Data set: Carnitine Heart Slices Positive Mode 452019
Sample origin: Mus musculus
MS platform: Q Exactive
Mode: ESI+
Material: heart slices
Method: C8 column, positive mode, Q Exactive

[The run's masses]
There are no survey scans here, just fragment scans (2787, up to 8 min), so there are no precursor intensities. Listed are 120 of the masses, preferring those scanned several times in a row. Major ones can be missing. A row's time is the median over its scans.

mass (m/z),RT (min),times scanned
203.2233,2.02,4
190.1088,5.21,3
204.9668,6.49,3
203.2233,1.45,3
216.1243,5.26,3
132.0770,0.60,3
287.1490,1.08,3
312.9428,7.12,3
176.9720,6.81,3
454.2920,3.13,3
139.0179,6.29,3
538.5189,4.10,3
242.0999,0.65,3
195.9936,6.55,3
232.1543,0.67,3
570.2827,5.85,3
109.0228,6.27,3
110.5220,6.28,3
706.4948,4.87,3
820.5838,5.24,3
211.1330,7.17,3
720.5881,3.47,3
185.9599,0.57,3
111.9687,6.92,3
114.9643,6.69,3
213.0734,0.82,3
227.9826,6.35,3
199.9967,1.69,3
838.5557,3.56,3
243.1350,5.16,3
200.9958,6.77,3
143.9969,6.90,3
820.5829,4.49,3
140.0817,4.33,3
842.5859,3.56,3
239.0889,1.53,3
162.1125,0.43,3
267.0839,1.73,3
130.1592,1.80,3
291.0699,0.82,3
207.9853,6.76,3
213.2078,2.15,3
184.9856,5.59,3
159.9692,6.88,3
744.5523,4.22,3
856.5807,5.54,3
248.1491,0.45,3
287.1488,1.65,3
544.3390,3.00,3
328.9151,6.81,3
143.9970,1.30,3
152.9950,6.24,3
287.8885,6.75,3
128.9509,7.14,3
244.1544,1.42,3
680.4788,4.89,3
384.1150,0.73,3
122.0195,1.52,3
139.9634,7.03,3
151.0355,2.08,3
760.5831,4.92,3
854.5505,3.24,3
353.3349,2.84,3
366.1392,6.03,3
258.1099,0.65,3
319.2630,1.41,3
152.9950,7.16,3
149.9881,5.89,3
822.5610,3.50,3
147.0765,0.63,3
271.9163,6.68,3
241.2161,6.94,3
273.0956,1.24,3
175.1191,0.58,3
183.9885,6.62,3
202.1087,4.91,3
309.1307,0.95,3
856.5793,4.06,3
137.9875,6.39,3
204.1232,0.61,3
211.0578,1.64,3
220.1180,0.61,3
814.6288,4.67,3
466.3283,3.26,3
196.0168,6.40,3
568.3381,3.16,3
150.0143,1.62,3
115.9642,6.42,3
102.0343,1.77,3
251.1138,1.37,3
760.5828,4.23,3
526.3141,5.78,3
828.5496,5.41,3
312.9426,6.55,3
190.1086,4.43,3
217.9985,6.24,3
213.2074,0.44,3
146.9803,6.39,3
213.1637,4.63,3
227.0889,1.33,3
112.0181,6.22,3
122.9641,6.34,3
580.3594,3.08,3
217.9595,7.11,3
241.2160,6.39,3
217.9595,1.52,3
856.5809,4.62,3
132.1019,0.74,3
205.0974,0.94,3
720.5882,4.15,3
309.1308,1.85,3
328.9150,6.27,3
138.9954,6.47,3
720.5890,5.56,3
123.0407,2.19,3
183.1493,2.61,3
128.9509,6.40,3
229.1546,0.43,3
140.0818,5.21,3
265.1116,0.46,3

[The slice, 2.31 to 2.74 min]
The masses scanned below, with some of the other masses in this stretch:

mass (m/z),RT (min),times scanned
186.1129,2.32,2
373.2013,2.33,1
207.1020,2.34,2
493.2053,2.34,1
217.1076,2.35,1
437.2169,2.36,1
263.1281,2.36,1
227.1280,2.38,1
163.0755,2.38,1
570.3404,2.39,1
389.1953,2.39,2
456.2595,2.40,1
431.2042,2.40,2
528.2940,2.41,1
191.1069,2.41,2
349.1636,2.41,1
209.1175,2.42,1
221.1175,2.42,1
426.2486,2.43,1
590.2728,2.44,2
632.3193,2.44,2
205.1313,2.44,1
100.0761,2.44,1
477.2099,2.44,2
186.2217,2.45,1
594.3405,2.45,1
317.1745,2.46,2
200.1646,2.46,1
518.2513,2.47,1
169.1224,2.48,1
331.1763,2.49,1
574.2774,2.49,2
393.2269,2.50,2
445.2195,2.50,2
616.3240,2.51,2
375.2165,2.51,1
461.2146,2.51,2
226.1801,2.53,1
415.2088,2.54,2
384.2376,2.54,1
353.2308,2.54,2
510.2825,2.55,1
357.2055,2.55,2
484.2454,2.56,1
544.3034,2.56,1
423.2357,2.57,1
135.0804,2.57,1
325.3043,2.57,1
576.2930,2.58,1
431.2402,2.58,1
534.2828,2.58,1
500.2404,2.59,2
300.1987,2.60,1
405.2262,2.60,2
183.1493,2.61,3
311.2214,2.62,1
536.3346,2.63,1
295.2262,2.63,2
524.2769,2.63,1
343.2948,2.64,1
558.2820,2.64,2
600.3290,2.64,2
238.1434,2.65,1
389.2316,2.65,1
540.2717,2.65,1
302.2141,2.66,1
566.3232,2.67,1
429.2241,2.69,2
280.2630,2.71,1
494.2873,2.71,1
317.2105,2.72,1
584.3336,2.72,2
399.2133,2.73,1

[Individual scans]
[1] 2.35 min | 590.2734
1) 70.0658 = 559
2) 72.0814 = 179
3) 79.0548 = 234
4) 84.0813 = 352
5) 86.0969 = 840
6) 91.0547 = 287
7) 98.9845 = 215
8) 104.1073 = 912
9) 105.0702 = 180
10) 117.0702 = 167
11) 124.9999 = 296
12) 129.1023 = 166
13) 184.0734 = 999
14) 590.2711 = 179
Low-mass fragments fit 117.0702 C9H9+, 105.0702 C8H9+, 104.1073 C5H14NO+, 91.0547 C7H7+, 86.0969 C5H12N+, 84.0813 C5H10N+, 79.0548 C6H7+, 72.0814 C4H10N+, 70.0658 C4H8N+. No formula scored well. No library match.

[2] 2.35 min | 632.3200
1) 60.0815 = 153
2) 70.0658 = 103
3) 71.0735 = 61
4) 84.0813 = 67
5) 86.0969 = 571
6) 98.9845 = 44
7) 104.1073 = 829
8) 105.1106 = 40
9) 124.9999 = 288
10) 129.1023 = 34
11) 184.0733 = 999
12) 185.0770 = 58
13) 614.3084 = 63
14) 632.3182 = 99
Low-mass fragments fit 104.1073 C5H14NO+, 86.0969 C5H12N+, 84.0813 C5H10N+, 70.0658 C4H8N+, 60.0815 C3H10N+. No formula scored well. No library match.

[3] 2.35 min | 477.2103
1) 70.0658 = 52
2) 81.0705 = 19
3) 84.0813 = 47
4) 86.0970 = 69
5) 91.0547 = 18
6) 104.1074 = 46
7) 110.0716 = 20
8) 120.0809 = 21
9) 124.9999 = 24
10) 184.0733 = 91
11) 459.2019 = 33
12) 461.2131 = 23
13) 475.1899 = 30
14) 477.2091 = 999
Neutral losses: H2O to 459.2019. Low-mass fragments fit 120.0809 C8H10N+, 110.0716 C5H8N3+, 104.1074 C5H14NO+, 91.0547 C7H7+, 86.0970 C5H12N+, 84.0813 C5H10N+, 81.0705 C6H9+, 70.0658 C4H8N+. Tentative formulas, best first: C24H30N4NaO5+, score 0.11. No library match.

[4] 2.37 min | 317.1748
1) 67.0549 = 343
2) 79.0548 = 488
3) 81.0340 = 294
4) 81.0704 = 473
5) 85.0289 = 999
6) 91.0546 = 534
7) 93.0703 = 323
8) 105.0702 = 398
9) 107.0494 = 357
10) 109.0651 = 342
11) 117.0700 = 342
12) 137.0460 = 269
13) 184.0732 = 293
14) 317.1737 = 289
Low-mass fragments fit 117.0700 C9H9+, 109.0651 C7H9O+, 107.0494 C7H7O+, 105.0702 C8H9+, 93.0703 C7H9+, 91.0546 C7H7+, 85.0289 C4H5O2+, 81.0704 C6H9+, 81.0340 C5H5O+, 79.0548 C6H7+, 67.0549 C5H7+. No formula scored well. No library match.

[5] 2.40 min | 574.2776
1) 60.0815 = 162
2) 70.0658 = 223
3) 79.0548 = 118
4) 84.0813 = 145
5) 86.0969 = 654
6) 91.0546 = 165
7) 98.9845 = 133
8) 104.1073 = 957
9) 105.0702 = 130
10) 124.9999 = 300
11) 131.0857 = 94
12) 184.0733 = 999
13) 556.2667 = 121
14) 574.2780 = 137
Tentative formulas, best first: C27H45NO10P+, score 0.76; C32H41NNaO7+, score 0.20. Assuming C27H45NO10P+: fragments: 556.2667 C27H43NO9P+, 184.0733 C5H15NO4P+, 131.0857 C10H11+, 124.9999 C2H6O4P+, 105.0702 C8H9+, 104.1073 C5H14NO+, 98.9845 H4O4P+, 91.0546 C7H7+, 86.0969 C5H12N+, 84.0813 C5H10N+, 79.0548 C6H7+, 70.0658 C4H8N+, 60.0815 C3H10N+. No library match.

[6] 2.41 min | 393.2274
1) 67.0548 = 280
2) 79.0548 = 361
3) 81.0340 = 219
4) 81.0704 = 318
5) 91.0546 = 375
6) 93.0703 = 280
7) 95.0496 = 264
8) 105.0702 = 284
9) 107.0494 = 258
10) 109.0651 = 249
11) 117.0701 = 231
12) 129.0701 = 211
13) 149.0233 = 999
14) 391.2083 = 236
Low-mass fragments fit 129.0701 C10H9+, 117.0701 C9H9+, 109.0651 C7H9O+, 107.0494 C7H7O+, 105.0702 C8H9+, 95.0496 C6H7O+, 93.0703 C7H9+, 91.0546 C7H7+, 81.0704 C6H9+, 81.0340 C5H5O+, 79.0548 C6H7+, 67.0548 C5H7+. No formula scored well. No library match.

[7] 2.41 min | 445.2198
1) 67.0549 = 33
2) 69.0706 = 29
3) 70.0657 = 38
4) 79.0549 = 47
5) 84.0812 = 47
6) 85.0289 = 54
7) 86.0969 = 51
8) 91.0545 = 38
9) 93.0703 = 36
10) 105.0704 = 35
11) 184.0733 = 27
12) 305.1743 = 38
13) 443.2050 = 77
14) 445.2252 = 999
Low-mass fragments fit 105.0704 C8H9+, 93.0703 C7H9+, 91.0545 C7H7+, 86.0969 C5H12N+, 85.0289 C4H5O2+, 84.0812 C5H10N+, 79.0549 C6H7+, 70.0657 C4H8N+, 69.0706 C5H9+, 67.0549 C5H7+. No formula scored well. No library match.

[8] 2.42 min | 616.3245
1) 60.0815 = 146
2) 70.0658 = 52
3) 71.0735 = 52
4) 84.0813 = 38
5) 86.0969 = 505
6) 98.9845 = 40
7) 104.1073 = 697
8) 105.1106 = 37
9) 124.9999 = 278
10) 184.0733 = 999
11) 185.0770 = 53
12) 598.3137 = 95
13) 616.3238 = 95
A weak lead: LPC 22:6;O3, C30H50NO10P, [M+H]+.
Peak formulas, by exact mass: 616.3238 precursor; 598.3137 C30H49NO9P+ (loss of H2O); 184.0733 C5H15NO4P+; 124.9999 C2H6O4P+; 104.1073 C5H14NO+; 86.0969 C5H12N+; 70.0658 C4H8N+; 60.0815 C3H10N+

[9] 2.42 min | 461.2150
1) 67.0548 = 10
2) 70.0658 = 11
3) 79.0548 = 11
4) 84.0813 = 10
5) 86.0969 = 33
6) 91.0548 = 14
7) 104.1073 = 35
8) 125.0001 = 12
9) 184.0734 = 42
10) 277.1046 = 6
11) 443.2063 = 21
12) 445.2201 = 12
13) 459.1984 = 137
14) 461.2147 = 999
Neutral losses: H2O to 443.2063. Low-mass fragments fit 104.1073 C5H14NO+, 91.0548 C7H7+, 86.0969 C5H12N+, 84.0813 C5H10N+, 79.0548 C6H7+, 70.0658 C4H8N+, 67.0548 C5H7+. No formula scored well. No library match.

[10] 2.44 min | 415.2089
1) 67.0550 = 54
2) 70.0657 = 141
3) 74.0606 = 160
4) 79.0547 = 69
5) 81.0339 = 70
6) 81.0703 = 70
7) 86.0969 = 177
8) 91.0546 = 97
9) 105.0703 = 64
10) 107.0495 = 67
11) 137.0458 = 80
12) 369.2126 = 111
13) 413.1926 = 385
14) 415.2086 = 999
Low-mass fragments fit 107.0495 C7H7O+, 105.0703 C8H9+, 91.0546 C7H7+, 86.0969 C5H12N+, 81.0703 C6H9+, 81.0339 C5H5O+, 79.0547 C6H7+, 74.0606 C3H8NO+, 70.0657 C4H8N+, 67.0550 C5H7+. Tentative formulas, best first: C19H31N2O8+, score 0.10. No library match.

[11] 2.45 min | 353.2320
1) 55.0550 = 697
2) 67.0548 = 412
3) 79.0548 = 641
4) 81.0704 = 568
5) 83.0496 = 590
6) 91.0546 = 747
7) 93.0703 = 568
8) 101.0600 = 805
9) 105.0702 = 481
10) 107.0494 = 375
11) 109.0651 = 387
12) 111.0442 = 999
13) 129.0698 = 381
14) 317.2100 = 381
Low-mass fragments fit 129.0698 C10H9+, 109.0651 C7H9O+, 107.0494 C7H7O+, 105.0702 C8H9+, 101.0600 C5H9O2+, 93.0703 C7H9+, 91.0546 C7H7+, 83.0496 C5H7O+, 81.0704 C6H9+, 79.0548 C6H7+, 67.0548 C5H7+, 55.0550 C4H7+. No formula scored well. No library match.

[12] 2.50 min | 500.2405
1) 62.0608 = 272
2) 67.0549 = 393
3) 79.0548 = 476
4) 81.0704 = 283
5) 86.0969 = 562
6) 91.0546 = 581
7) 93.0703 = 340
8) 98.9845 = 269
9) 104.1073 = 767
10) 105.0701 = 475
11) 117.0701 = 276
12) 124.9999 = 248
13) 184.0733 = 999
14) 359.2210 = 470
Tentative formulas, best first: C24H39NO8P+, score 0.84. The first would be C24H38NO8P as [M+H]+. Assuming C24H39NO8P+: fragment formulas: 184.0733 C5H15NO4P+, 124.9999 C2H6O4P+, 117.0701 C9H9+, 105.0701 C8H9+, 104.1073 C5H14NO+, 98.9845 H4O4P+, 93.0703 C7H9+, 91.0546 C7H7+, 86.0969 C5H12N+, 81.0704 C6H9+, 79.0548 C6H7+, 67.0549 C5H7+, 62.0608 C2H8NO+. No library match.

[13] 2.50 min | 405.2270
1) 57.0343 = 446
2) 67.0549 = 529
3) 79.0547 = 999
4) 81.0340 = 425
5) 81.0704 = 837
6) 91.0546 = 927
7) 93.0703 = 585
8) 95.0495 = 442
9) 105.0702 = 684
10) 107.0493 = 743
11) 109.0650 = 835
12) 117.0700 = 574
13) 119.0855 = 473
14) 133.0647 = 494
Low-mass fragments fit 119.0855 C9H11+, 117.0700 C9H9+, 105.0702 C8H9+, 95.0495 C6H7O+, 93.0703 C7H9+, 91.0546 C7H7+, 81.0704 C6H9+, 81.0340 C5H5O+, 79.0547 C6H7+, 67.0549 C5H7+, 57.0343 C3H5O+. No formula scored well. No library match.

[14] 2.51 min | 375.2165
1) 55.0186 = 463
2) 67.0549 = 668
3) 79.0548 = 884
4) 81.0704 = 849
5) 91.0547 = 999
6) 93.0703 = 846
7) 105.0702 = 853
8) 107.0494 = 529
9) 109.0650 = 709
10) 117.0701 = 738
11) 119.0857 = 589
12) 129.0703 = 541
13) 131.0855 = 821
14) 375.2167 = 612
The ion is C22H31O5+.
Peak formulas, by exact mass: 375.2167 precursor; 131.0855 C10H11+; 129.0703 C10H9+; 119.0857 C9H11+; 117.0701 C9H9+; 109.0650 C7H9O+; 107.0494 C7H7O+; 105.0702 C8H9+; 93.0703 C7H9+; 91.0547 C7H7+; 81.0704 C6H9+; 79.0548 C6H7+; 67.0549 C5H7+; 55.0186 C3H3O+

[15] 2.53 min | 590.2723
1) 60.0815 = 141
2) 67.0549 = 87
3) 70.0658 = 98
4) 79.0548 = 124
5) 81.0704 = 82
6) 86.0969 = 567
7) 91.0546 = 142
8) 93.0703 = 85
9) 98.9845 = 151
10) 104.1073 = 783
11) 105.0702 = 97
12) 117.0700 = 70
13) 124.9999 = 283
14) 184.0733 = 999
Low-mass fragments fit 117.0700 C9H9+, 105.0702 C8H9+, 104.1073 C5H14NO+, 93.0703 C7H9+, 91.0546 C7H7+, 86.0969 C5H12N+, 81.0704 C6H9+, 79.0548 C6H7+, 70.0658 C4H8N+, 67.0549 C5H7+, 60.0815 C3H10N+. Tentative formulas, best first: C27H45NO11P+, score 0.23. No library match.

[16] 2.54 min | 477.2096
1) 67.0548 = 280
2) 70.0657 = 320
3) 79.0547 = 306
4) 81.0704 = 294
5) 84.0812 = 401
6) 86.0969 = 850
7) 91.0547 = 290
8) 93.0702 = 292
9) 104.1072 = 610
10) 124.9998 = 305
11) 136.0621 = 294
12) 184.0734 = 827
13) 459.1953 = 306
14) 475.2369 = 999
Low-mass fragments fit 136.0621 C5H6N5+, 104.1072 C5H14NO+, 93.0702 C7H9+, 91.0547 C7H7+, 86.0969 C5H12N+, 84.0812 C5H10N+, 81.0704 C6H9+, 79.0547 C6H7+, 70.0657 C4H8N+, 67.0548 C5H7+. No formula scored well. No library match.

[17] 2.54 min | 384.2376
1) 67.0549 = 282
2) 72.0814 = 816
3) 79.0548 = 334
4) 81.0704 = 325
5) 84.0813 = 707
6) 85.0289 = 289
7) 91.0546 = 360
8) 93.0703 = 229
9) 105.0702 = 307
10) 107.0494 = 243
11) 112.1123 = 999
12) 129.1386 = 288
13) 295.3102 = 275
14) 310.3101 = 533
The ion is C20H34NO6+.
Peak formulas, by exact mass: 107.0494 C7H7O+; 105.0702 C8H9+; 93.0703 C7H9+; 91.0546 C7H7+; 85.0289 C4H5O2+; 81.0704 C6H9+; 79.0548 C6H7+; 67.0549 C5H7+

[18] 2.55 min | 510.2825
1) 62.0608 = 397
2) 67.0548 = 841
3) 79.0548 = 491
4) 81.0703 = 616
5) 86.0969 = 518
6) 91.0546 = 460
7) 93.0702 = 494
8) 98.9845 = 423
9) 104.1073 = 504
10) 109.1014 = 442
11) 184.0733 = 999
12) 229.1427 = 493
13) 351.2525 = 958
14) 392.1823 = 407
Low-mass fragments fit 109.1014 C8H13+, 104.1073 C5H14NO+, 93.0702 C7H9+, 91.0546 C7H7+, 86.0969 C5H12N+, 81.0703 C6H9+, 79.0548 C6H7+, 67.0548 C5H7+, 62.0608 C2H8NO+. Tentative formulas, best first: C28H41NNaO6+, score 0.29. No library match.

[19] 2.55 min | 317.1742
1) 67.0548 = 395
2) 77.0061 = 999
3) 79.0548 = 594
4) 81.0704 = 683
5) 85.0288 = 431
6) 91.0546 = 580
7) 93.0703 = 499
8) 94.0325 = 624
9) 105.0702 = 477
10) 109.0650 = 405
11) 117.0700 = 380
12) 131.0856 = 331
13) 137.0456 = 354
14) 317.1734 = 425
Low-mass fragments fit 131.0856 C10H11+, 117.0700 C9H9+, 109.0650 C7H9O+, 105.0702 C8H9+, 93.0703 C7H9+, 91.0546 C7H7+, 85.0288 C4H5O2+, 81.0704 C6H9+, 79.0548 C6H7+, 67.0548 C5H7+. No formula scored well. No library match.

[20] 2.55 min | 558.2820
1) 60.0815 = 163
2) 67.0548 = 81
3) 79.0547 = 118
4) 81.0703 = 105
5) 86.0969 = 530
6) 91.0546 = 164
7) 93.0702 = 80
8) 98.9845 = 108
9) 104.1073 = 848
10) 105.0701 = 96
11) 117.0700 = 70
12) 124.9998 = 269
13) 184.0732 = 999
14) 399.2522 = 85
Tentative formulas, best first: C27H45NO9P+, score 0.77. The first would be C27H44NO9P as [M+H]+. Assuming C27H45NO9P+: assigned product ions: 184.0732 C5H15NO4P+, 124.9998 C2H6O4P+, 117.0700 C9H9+, 105.0701 C8H9+, 104.1073 C5H14NO+, 98.9845 H4O4P+, 93.0702 C7H9+, 91.0546 C7H7+, 86.0969 C5H12N+, 81.0703 C6H9+, 79.0547 C6H7+, 67.0548 C5H7+, 60.0815 C3H10N+. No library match.

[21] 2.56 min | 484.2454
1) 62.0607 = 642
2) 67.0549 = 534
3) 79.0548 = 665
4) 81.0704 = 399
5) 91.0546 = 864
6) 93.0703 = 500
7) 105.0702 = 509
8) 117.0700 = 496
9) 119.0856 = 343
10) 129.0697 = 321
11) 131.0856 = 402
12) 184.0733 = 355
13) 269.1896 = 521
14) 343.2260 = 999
Ion formula probably C24H39NO7P+. Another ion of the same compound would help confirm this.
Peak formulas, by exact mass: 184.0733 C5H15NO4P+; 131.0856 C10H11+; 129.0697 C10H9+; 119.0856 C9H11+; 117.0700 C9H9+; 105.0702 C8H9+; 93.0703 C7H9+; 91.0546 C7H7+; 81.0704 C6H9+; 79.0548 C6H7+; 67.0549 C5H7+; 62.0607 C2H8NO+

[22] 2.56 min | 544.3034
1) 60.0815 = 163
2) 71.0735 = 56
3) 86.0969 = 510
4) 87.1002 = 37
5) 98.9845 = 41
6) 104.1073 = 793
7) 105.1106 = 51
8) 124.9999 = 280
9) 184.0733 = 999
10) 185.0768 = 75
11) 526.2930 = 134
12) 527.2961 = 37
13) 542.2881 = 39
Tentative formulas, best first: C27H47NO8P+, score 0.85. The first would be C27H46NO8P as [M+H]+. Assuming C27H47NO8P+: fragment formulas: 526.2930 C27H45NO7P+, 184.0733 C5H15NO4P+, 124.9999 C2H6O4P+, 104.1073 C5H14NO+, 98.9845 H4O4P+, 86.0969 C5H12N+, 60.0815 C3H10N+. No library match.

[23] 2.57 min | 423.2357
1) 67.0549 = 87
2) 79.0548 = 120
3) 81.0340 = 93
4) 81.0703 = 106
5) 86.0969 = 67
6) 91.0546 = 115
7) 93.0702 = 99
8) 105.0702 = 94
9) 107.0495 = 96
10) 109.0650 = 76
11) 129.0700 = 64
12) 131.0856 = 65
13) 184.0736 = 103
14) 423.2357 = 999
Low-mass fragments fit 131.0856 C10H11+, 129.0700 C10H9+, 107.0495 C7H7O+, 105.0702 C8H9+, 93.0702 C7H9+, 91.0546 C7H7+, 86.0969 C5H12N+, 81.0703 C6H9+, 81.0340 C5H5O+, 79.0548 C6H7+, 67.0549 C5H7+. No formula scored well. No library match.

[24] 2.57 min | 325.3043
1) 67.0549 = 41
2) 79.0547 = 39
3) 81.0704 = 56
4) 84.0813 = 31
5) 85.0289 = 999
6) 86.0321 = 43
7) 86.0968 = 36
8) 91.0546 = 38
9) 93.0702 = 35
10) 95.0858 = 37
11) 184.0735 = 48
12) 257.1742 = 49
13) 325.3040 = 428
Low-mass fragments fit 85.0289 C4H5O2+, 81.0704 C6H9+. No formula scored well. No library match.

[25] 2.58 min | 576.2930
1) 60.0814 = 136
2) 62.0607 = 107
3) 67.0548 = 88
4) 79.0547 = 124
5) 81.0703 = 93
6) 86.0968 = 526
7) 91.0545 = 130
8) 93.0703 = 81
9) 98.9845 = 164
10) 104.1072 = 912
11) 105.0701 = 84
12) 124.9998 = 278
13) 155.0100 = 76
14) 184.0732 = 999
Tentative formulas, best first: C27H47NO10P+, score 0.62; C32H43NNaO7+, score 0.16. The first would be C27H46NO10P as [M+H]+. Assuming C27H47NO10P+: fragment formulas: 184.0732 C5H15NO4P+, 155.0100 C3H8O5P+, 124.9998 C2H6O4P+, 105.0701 C8H9+, 104.1072 C5H14NO+, 98.9845 H4O4P+, 93.0703 C7H9+, 91.0545 C7H7+, 86.0968 C5H12N+, 81.0703 C6H9+, 79.0547 C6H7+, 67.0548 C5H7+, 62.0607 C2H8NO+, 60.0814 C3H10N+. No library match.

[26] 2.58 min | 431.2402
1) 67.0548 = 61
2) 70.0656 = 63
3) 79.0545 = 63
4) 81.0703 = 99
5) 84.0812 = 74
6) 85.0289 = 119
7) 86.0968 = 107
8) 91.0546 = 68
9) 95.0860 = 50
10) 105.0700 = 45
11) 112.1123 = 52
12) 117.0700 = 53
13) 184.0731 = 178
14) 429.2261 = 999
Low-mass fragments fit 117.0700 C9H9+, 112.1123 C7H14N+, 91.0546 C7H7+, 86.0968 C5H12N+, 85.0289 C4H5O2+, 84.0812 C5H10N+, 81.0703 C6H9+, 79.0545 C6H7+, 70.0656 C4H8N+, 67.0548 C5H7+. No formula scored well. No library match.

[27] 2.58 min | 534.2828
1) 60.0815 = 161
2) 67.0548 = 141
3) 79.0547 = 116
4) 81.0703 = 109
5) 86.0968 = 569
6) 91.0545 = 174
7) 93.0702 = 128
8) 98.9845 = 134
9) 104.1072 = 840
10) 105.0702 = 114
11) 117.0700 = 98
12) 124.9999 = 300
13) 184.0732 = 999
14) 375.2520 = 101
Ion formula probably C25H45NO9P+. Another ion of the same compound would help confirm this.
Peak formulas, by exact mass: 184.0732 C5H15NO4P+; 124.9999 C2H6O4P+; 117.0700 C9H9+; 105.0702 C8H9+; 104.1072 C5H14NO+; 98.9845 H4O4P+; 93.0702 C7H9+; 91.0545 C7H7+; 86.0968 C5H12N+; 81.0703 C6H9+; 79.0547 C6H7+; 67.0548 C5H7+; 60.0815 C3H10N+

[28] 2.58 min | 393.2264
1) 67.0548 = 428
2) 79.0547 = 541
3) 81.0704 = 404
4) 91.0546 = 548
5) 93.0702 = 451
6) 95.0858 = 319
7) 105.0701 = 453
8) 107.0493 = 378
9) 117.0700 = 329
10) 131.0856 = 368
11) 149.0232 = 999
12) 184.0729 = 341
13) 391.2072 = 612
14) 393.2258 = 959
Low-mass fragments fit 131.0856 C10H11+, 117.0700 C9H9+, 105.0701 C8H9+, 95.0858 C7H11+, 93.0702 C7H9+, 91.0546 C7H7+, 81.0704 C6H9+, 79.0547 C6H7+, 67.0548 C5H7+. No formula scored well. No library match.

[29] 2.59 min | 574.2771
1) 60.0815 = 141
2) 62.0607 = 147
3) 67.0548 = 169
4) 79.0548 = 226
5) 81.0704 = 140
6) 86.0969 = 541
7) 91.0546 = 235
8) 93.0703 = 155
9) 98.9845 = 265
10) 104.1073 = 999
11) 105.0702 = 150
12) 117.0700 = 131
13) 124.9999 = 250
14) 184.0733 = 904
Low-mass fragments fit 117.0700 C9H9+, 105.0702 C8H9+, 104.1073 C5H14NO+, 93.0703 C7H9+, 91.0546 C7H7+, 86.0969 C5H12N+, 81.0704 C6H9+, 79.0548 C6H7+, 67.0548 C5H7+, 62.0607 C2H8NO+, 60.0815 C3H10N+. Tentative formulas, best first: C27H45NO10P+, score 0.26. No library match.

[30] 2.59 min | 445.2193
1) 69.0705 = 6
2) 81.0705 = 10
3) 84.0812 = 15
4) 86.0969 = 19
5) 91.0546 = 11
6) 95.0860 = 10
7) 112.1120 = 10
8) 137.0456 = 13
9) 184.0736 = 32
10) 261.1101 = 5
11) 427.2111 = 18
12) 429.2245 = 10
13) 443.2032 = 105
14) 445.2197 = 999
Neutral losses: H2O to 427.2111. Low-mass fragments fit 112.1120 C7H14N+, 95.0860 C7H11+, 91.0546 C7H7+, 86.0969 C5H12N+, 84.0812 C5H10N+, 81.0705 C6H9+, 69.0705 C5H9+. Tentative formulas, best first: C20H33N2O9+, score 0.09. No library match.

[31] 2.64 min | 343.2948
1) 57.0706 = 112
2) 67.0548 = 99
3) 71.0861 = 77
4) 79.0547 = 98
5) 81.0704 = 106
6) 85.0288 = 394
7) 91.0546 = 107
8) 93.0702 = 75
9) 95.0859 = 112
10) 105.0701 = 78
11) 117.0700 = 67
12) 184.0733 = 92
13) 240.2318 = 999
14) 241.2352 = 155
The ion is C19H39N2O3+.
Peak formulas, by exact mass: 240.2318 C15H30NO+ (loss of C4H9NO2); 117.0700 C9H9+; 105.0701 C8H9+; 95.0859 C7H11+; 93.0702 C7H9+; 91.0546 C7H7+; 85.0288 C4H5O2+; 81.0704 C6H9+; 79.0547 C6H7+; 71.0861 C5H11+; 67.0548 C5H7+; 57.0706 C4H9+

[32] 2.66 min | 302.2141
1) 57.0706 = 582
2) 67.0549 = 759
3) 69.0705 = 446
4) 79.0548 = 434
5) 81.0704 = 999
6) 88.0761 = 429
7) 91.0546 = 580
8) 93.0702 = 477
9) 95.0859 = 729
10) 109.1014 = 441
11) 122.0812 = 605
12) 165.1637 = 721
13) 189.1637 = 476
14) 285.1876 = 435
Formula only (level 4): C16H31NO2S, [M+H]+.
Peak formulas, by exact mass: 285.1876 C16H29O2S+ (loss of NH3); 189.1637 C14H21+; 165.1637 C12H21+ (loss of C4H11NO2S); 109.1014 C8H13+ (loss of C8H19NO2S); 95.0859 C7H11+; 93.0702 C7H9+; 91.0546 C7H7+; 88.0761 C4H10NO+; 81.0704 C6H9+; 79.0548 C6H7+; 69.0705 C5H9+; 67.0549 C5H7+; 57.0706 C4H9+

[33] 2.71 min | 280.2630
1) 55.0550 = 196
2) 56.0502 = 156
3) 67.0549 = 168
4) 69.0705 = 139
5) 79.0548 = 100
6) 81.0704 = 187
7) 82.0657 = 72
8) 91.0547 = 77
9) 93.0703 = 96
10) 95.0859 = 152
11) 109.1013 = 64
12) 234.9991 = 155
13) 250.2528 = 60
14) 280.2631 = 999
The ion is C18H34NO+.
Peak formulas, by exact mass: 280.2631 precursor; 250.2528 C17H32N+ (loss of CH2O); 109.1013 C8H13+ (loss of C10H21NO); 95.0859 C7H11+ (loss of C11H23NO); 93.0703 C7H9+ (loss of C11H25NO); 91.0547 C7H7+; 82.0657 C5H8N+ (loss of C13H26O); 81.0704 C6H9+ (loss of C12H25NO); 79.0548 C6H7+; 69.0705 C5H9+; 67.0549 C5H7+; 56.0502 C3H6N+; 55.0550 C4H7+

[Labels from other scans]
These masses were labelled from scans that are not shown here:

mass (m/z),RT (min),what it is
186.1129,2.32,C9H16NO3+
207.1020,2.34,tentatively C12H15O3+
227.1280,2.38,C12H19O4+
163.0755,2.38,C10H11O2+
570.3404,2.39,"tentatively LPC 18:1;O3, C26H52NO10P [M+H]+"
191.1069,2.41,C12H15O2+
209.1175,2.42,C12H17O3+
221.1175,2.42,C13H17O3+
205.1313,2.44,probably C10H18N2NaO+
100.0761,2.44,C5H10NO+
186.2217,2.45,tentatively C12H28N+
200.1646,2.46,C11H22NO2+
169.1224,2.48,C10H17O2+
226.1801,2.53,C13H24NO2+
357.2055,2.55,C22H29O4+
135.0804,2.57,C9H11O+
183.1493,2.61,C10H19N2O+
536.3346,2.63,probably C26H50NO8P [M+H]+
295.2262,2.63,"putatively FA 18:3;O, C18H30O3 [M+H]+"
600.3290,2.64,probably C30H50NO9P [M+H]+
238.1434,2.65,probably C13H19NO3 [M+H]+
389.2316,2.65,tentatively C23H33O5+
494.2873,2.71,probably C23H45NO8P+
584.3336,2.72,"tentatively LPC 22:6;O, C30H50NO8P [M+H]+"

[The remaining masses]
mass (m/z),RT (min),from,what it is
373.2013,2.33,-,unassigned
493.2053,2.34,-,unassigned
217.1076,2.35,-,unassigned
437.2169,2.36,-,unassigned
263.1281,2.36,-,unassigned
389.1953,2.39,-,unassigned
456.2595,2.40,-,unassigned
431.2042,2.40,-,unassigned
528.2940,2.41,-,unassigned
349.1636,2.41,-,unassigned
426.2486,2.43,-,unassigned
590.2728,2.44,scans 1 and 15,unassigned
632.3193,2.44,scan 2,unassigned
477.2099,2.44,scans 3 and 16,unassigned
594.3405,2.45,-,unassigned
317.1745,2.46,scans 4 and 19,unassigned
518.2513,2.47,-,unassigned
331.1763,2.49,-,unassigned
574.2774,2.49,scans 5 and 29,unassigned
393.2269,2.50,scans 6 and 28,unassigned
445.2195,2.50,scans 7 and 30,unassigned
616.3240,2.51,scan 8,"tentatively LPC 22:6;O3, C30H50NO10P [M+H]+"
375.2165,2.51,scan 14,C22H31O5+
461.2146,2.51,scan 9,unassigned
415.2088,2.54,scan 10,unassigned
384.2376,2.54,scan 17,C20H34NO6+
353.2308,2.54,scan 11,unassigned
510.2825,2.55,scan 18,unassigned
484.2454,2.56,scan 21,tentatively C24H39NO7P+
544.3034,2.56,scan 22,unassigned
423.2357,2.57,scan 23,unassigned
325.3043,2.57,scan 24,unassigned
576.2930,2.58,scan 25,unassigned
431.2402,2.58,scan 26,unassigned
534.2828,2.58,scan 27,tentatively C25H45NO9P+
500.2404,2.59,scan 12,unassigned
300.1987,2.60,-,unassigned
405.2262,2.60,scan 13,unassigned
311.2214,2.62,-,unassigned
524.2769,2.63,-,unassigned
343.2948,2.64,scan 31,C19H39N2O3+
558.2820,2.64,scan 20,unassigned
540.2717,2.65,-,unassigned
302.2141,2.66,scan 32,probably C16H31NO2S [M+H]+
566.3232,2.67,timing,probably [M+H-H2O]+ of the molecule that gives 584.3336 (tentatively LPC 22:6;O)
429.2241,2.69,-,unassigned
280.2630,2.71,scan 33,C18H34NO+
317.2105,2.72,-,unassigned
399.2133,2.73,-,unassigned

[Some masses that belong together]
- At 2.72 min, 2 masses probably come from one molecule, tentatively LPC 22:6;O (C30H50NO8P): 584.3336 [M+H]+ and 566.3232 [M+H-H2O]+.